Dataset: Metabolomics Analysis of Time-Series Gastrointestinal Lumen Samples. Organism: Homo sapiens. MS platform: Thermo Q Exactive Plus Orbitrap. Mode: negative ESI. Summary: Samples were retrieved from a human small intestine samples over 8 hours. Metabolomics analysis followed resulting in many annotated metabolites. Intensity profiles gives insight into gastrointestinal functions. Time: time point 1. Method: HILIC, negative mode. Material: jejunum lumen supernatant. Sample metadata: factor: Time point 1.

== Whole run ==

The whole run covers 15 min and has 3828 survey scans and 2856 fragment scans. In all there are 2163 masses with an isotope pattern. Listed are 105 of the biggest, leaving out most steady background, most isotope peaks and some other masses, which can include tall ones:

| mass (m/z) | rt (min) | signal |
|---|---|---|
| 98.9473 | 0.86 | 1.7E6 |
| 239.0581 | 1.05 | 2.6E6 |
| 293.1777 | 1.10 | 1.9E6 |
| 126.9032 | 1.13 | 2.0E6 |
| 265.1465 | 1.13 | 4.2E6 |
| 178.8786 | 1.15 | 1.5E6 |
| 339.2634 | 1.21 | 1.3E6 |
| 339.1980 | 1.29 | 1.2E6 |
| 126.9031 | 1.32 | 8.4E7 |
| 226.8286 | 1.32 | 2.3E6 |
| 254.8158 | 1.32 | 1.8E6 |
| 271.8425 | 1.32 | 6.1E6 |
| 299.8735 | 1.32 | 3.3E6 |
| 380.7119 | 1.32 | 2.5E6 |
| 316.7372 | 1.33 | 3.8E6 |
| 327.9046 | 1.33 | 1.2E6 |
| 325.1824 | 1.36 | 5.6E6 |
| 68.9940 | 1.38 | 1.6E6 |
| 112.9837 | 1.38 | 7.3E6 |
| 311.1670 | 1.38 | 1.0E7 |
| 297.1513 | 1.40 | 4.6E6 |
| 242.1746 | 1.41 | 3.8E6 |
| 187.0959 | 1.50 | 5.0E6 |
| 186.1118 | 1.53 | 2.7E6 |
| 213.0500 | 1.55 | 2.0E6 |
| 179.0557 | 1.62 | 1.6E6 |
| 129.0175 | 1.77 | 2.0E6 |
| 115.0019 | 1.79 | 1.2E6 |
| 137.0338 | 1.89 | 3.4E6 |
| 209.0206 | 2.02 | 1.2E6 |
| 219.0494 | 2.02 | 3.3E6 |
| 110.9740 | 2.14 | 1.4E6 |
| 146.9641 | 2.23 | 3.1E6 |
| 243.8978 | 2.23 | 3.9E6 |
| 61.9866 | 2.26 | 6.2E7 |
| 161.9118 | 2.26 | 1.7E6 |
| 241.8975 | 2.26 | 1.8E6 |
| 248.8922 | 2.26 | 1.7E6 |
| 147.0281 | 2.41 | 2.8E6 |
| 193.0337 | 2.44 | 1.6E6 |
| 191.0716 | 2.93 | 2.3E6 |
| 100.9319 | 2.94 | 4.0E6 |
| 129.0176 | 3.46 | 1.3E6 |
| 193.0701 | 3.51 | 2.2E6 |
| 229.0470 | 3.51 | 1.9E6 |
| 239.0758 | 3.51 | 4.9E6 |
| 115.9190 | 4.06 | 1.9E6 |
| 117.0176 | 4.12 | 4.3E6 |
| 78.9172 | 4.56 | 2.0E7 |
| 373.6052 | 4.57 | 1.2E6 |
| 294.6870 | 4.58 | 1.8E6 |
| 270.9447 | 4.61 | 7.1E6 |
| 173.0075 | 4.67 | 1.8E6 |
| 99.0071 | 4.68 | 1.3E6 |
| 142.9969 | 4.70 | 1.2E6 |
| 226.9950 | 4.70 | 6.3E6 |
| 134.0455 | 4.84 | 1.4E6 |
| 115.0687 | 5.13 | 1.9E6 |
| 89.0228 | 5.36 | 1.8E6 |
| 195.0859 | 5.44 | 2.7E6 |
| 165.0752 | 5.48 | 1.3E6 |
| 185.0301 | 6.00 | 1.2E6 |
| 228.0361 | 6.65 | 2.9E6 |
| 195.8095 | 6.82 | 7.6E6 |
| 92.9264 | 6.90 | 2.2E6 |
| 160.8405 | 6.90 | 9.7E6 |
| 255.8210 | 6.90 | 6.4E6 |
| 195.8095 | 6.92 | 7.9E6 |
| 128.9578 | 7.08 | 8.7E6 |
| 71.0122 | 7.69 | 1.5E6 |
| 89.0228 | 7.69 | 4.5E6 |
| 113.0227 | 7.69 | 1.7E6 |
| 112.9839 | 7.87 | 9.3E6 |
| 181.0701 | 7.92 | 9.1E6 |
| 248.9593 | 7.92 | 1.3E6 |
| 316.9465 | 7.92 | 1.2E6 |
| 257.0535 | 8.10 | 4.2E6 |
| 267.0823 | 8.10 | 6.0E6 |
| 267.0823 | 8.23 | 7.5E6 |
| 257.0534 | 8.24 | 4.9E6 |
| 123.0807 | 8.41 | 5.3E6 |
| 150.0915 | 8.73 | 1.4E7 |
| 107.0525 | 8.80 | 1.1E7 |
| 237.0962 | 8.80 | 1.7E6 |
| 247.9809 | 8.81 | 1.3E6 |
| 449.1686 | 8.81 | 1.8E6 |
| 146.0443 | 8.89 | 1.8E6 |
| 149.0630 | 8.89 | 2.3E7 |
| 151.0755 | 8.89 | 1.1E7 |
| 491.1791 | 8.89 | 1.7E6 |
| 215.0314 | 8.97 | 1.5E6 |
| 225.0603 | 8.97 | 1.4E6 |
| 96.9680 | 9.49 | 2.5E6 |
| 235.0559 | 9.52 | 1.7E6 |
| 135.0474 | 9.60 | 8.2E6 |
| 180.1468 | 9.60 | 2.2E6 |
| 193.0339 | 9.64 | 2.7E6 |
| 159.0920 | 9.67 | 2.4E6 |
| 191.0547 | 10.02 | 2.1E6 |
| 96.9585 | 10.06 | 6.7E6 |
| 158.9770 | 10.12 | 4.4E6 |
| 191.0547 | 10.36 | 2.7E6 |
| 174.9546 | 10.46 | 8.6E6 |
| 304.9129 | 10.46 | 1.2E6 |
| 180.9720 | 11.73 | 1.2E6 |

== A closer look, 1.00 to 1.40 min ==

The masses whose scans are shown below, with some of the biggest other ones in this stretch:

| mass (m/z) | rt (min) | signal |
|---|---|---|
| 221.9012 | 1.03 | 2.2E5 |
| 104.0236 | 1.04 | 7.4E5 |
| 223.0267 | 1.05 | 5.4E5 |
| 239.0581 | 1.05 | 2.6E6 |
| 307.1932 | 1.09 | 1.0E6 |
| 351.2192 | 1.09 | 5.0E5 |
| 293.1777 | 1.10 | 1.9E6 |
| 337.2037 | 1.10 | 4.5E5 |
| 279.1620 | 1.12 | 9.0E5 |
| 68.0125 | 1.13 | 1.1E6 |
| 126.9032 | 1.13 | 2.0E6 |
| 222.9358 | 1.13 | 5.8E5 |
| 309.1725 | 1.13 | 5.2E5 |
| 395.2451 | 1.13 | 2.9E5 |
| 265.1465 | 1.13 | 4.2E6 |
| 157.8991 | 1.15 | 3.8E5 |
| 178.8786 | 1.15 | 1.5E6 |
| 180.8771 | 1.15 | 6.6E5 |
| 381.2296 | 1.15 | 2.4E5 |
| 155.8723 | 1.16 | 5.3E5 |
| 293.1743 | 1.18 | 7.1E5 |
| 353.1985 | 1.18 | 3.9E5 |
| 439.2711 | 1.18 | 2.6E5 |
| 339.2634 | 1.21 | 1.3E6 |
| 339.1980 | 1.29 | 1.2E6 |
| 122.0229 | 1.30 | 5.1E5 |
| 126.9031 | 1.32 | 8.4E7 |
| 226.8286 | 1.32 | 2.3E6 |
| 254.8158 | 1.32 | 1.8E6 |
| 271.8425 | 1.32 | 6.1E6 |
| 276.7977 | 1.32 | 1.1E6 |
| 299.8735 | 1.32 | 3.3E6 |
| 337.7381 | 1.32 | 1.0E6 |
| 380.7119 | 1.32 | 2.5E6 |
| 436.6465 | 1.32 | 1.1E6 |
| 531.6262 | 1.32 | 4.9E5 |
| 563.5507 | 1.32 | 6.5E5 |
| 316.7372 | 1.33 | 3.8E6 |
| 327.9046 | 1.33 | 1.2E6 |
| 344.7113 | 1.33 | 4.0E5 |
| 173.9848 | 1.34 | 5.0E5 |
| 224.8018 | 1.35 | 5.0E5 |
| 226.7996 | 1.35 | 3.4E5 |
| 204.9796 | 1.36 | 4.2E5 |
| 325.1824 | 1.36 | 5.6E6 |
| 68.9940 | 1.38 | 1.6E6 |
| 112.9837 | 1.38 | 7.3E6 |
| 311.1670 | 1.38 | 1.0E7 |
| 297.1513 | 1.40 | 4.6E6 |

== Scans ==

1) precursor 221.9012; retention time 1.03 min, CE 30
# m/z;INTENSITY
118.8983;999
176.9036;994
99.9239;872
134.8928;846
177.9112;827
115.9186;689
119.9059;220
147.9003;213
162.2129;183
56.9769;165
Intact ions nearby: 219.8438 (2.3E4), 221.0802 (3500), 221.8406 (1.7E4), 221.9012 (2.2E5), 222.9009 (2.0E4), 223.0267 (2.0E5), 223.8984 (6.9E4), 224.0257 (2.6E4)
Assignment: Likely inorganic or metal-containing ion.

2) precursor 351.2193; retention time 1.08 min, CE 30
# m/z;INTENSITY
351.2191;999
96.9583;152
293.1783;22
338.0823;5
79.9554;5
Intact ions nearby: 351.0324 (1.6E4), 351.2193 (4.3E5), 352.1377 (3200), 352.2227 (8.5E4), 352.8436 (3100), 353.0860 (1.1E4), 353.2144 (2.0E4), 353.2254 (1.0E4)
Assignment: The ion is C17H35O5S-. This ion alone may not settle the call.
Annotated peaks: 351.2191 = C17H35O5S- precursor; 96.9583 = HO4S-

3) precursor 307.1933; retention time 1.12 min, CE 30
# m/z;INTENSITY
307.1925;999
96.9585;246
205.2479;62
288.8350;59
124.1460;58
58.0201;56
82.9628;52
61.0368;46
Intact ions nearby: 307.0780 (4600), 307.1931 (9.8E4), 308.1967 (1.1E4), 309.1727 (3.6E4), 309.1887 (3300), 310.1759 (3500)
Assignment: Best ion formula, uncertain: C15H31O4S-. This ion alone may not settle the call.

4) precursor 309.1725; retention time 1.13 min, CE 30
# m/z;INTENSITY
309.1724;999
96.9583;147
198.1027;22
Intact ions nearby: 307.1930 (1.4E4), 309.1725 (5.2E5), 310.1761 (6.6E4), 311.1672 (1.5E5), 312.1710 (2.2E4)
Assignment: Best ion formula, uncertain: C14H29O5S-. A better scan would help confirm this.
Annotated peaks: 309.1724 = C14H29O5S- precursor; 96.9583 = HO4S-

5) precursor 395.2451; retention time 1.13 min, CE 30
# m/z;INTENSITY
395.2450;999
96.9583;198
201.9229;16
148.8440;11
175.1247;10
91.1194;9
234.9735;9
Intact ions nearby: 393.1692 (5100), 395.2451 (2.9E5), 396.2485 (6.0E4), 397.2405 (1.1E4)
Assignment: Best ion formula, uncertain: C19H39O6S-.
Annotated peaks: 395.2450 = C19H39O6S- precursor; 96.9583 = HO4S-
Ranked candidates for C19H40O6S [M-H]-: 1,3-bis(2-ethylhexoxy)propan-2-yl hydrogen sulfate, CCCCC(CC)COCC(COCC(CC)CCCC)OS(=O)(=O)O, p=10%; CCCCC(CC)COCC(O)C(CC(CC)CCCC)OS(=O)(=O)O, p=4%; not listed, p=86%

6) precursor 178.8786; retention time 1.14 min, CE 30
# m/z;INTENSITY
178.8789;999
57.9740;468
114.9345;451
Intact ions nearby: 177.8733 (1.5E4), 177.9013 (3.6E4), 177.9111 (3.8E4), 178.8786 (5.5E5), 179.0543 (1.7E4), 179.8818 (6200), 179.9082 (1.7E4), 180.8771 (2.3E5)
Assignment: Likely inorganic or metal-containing ion. A better scan would help confirm this.

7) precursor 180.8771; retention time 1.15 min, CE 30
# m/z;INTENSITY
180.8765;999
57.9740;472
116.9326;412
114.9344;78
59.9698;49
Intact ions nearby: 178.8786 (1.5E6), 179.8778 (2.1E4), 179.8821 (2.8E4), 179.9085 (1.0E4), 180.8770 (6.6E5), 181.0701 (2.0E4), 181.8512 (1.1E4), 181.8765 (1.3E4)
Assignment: Likely inorganic or metal-containing ion.

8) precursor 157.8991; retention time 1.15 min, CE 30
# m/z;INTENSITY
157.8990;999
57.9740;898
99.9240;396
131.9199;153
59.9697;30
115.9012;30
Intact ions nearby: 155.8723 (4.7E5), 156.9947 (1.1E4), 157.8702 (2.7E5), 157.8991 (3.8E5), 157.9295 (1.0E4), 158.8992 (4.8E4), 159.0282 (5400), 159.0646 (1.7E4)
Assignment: Likely inorganic or metal-containing ion.

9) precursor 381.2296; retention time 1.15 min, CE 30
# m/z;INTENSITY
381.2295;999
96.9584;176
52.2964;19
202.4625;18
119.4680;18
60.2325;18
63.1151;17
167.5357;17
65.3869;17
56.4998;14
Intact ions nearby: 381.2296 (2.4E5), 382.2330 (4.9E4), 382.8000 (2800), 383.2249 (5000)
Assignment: Ion C18H37O6S-, likely [M+CH3COO]- of C16H34O4S; structure open. This ion alone may not settle the call.
Annotated peaks: 381.2295 = C18H37O6S- precursor; 96.9584 = HO4S-

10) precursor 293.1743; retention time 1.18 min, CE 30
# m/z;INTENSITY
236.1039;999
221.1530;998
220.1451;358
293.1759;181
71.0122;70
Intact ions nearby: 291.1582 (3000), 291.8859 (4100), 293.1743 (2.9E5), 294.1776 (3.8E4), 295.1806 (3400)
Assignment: Ion C17H25O4-, likely [M-H]- of C17H26O4; structure open.
Annotated peaks: 293.1759 = C17H25O4- precursor; 236.1039 = C13H16O4-•; 221.1530 = C14H21O2- (loss of C3H4O2); 220.1451 = C14H20O2-•; 71.0122 = C3H3O2-
Ranked candidates for C17H26O4 [M-H]-: CC(C)(C)C1=CC(O)(CCC(=O)O)C=C(C(C)(C)C)C1=O, p=37%; CCOC(=O)C1=CC(O)(C(C)(C)C)C(=O)C(C(C)(C)C)=C1, p=4%; (3,5-ditert-butyl-4-hydroxyphenyl) 3-hydroxypropanoate, CC(C)(C)c1cc(OC(=O)CCO)cc(C(C)(C)C)c1O, p=4%; not listed, p=55%

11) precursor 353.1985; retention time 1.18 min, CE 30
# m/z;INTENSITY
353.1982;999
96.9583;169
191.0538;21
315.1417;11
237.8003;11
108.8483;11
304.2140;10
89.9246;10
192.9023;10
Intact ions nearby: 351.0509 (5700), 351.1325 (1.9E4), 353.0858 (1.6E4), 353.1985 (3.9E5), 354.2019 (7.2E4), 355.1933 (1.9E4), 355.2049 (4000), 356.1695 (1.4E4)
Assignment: Best ion formula, uncertain: C16H33O6S-.
Annotated peaks: 353.1982 = C16H33O6S- precursor; 191.0538 = C7H11O6-; 96.9583 = HO4S-

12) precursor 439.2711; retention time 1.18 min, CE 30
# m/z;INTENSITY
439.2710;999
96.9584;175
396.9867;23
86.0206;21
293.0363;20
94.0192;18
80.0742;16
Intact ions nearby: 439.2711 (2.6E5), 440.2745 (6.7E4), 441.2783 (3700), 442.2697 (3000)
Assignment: Best ion formula, uncertain: C21H43O7S-.
Annotated peaks: 439.2710 = C21H43O7S- precursor; 96.9584 = HO4S-
Ranked candidates for C21H44O7S [M-H]-: 2-[2-(2-pentadecoxyethoxy)ethoxy]ethyl hydrogen sulfate, CCCCCCCCCCCCCCCOCCOCCOCCOS(=O)(=O)O, p=38%; not listed, p=62%

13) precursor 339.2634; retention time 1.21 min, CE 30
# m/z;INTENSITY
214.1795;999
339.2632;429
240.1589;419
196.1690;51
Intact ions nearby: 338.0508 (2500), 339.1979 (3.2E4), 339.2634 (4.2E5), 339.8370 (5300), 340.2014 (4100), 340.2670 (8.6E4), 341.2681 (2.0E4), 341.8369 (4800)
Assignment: Likely CUDA (internal standard), O=C(O)CCCCCCCCCCCNC(=O)NC1CCCCC1 or a close isomer (C19H36N2O3, [M-H]-).
Annotated peaks: 339.2632 = C19H35N2O3- precursor; 240.1589 = C13H22NO3- (loss of C6H13N); 214.1795 = C12H24NO2-; 196.1690 = C12H22NO-

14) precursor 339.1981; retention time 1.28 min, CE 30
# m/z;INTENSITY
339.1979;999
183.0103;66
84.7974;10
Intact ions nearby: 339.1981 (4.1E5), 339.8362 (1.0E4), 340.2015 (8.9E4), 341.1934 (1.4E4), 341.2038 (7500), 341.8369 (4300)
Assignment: Ion C19H31O3S-, likely [M-H]- of C19H32O3S; structure open. A better scan would help confirm this.
Annotated peaks: 339.1979 = C19H31O3S- precursor; 183.0103 = C8H7O3S-

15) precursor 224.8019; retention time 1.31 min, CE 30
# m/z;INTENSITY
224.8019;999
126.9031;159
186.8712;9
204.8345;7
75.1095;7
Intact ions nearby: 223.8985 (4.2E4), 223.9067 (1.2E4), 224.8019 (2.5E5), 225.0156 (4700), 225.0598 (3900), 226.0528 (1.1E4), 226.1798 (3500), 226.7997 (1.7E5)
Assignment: Likely inorganic or metal-containing ion.

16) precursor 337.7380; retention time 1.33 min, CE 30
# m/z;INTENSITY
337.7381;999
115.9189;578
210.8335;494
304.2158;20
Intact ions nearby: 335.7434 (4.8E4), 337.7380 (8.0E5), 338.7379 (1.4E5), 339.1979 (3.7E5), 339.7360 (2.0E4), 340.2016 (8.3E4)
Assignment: Likely inorganic or metal-containing ion.

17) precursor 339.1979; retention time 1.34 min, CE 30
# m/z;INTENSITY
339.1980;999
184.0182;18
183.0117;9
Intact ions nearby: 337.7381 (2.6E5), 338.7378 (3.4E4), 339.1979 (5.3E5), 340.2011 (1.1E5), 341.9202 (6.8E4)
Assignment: Ion C19H31O3S-, likely [M-H]- of C19H32O3S; structure open.
Annotated peaks: 339.1980 = C19H31O3S- precursor; 184.0182 = C8H8O3S-•

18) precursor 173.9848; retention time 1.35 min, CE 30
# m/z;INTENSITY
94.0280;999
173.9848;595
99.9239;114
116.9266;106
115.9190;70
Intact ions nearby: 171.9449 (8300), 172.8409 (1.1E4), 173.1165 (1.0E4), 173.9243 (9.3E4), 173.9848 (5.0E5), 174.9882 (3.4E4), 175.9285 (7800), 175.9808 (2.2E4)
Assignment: Ion C5H4NO4S-, likely [M-H]- of C5H5NO4S; structure open. A better scan would help confirm this.
Annotated peaks: 173.9848 = C5H4NO4S- precursor; 94.0280 = C5H4NO- (loss of SO3)

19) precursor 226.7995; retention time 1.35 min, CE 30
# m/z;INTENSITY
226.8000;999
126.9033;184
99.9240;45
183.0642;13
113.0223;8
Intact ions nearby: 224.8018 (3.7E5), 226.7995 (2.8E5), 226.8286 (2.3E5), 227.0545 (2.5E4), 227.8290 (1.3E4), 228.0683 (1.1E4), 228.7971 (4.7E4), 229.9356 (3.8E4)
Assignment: Likely inorganic or metal-containing ion.

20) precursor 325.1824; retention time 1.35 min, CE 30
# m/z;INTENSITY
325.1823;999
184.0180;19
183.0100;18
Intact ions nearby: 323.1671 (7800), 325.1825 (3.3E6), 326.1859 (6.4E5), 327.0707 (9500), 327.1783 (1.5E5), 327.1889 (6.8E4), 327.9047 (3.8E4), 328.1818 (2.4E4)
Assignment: [M-H]- of C18H30O3S; a weak lead is 4-dodecan-2-ylbenzenesulfonic acid, CCCCCCCCCCC(C)c1ccc(S(=O)(=O)O)cc1 or something close to it. Class: Benzene and substituted derivatives.
Annotated peaks: 325.1823 = C18H29O3S- precursor; 184.0180 = C8H8O3S-•; 183.0100 = C8H7O3S-
Ranked candidates for C18H30O3S [M-H]-: 4-dodecan-2-ylbenzenesulfonic acid, CCCCCCCCCCC(C)c1ccc(S(=O)(=O)O)cc1, p=38%; 4-dodecan-3-ylbenzenesulfonic acid, CCCCCCCCCC(CC)c1ccc(S(=O)(=O)O)cc1, p=10%; not listed, p=52%

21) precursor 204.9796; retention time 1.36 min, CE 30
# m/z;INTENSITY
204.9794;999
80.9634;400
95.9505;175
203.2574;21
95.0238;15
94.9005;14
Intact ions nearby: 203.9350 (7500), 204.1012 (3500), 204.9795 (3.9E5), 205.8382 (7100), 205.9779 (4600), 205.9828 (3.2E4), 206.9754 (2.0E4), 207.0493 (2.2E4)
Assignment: Ion C6H5O6S-, likely [M-H]- of C6H6O6S; structure open. Class: Organic sulfuric acids and derivatives. A better scan would help confirm this.
Annotated peaks: 204.9794 = C6H5O6S- precursor; 80.9634 = HO3S-
Ranked candidates for C6H6O6S [M-H]-: Pyrogallol-2-O-sulfate, O=S(=O)(O)Oc1c(O)cccc1O, p=6%; 4-hydroxycatechol sulfate, O=S(=O)(O)Oc1cc(O)ccc1O, p=6%; Pyrogallol-1-O-sulphate, O=S(=O)(O)Oc1cccc(O)c1O, p=4%; (3,4-dihydroxyphenyl) hydrogen sulfate, O=S(=O)(O)Oc1ccc(O)c(O)c1 (in silico), p=3%; not listed, p=81%

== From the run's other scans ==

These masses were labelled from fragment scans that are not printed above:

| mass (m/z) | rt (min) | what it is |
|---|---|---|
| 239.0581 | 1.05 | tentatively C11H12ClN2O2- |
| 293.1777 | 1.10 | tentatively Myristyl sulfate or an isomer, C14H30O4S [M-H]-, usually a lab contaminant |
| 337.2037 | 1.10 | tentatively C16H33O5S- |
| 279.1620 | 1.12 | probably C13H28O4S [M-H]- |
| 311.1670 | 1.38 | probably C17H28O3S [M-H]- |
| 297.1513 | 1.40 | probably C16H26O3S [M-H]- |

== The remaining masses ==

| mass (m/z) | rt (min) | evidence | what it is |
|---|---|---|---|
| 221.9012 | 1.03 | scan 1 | probably an inorganic or metal-containing ion |
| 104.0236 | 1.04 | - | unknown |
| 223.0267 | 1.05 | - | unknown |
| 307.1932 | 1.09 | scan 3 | tentatively C15H31O4S- |
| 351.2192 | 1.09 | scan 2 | probably C17H35O5S- |
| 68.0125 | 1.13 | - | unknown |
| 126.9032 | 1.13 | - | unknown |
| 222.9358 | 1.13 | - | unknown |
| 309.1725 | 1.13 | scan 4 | tentatively C14H29O5S- |
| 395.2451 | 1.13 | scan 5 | tentatively C19H39O6S- |
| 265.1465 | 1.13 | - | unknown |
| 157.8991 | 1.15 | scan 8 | probably an inorganic or metal-containing ion |
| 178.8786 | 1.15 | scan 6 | probably an inorganic or metal-containing ion |
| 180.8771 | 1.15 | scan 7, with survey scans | probably an isotope peak of 178.8786 |
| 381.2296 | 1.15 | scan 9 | probably C16H34O4S [M+CH3COO]- |
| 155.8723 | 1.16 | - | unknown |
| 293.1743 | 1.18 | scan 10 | probably C17H26O4 [M-H]- |
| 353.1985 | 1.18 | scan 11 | tentatively C16H33O6S- |
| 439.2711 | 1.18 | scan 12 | tentatively C21H43O7S- |
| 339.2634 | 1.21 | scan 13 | likely CUDA (internal standard) or an isomer, C19H36N2O3 [M-H]-, often an added standard |
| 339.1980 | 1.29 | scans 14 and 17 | probably C19H32O3S [M-H]- |
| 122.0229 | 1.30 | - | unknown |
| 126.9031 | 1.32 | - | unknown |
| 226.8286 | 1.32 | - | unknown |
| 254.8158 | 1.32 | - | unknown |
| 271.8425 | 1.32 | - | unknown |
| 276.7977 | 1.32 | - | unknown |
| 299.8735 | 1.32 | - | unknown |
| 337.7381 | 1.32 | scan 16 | probably an inorganic or metal-containing ion |
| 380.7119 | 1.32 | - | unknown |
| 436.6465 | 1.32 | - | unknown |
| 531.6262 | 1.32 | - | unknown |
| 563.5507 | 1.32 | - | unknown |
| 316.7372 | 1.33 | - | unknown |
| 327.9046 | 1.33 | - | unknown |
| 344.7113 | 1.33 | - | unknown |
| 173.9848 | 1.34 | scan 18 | probably C5H5NO4S [M-H]- |
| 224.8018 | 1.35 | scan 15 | probably an inorganic or metal-containing ion |
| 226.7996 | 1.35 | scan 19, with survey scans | probably an isotope peak of 224.8018 |
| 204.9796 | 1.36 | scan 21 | probably C6H6O6S [M-H]- |
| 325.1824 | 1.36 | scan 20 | tentatively 4-dodecan-2-ylbenzenesulfonic acid or an isomer, C18H30O3S [M-H]-, usually a lab contaminant |
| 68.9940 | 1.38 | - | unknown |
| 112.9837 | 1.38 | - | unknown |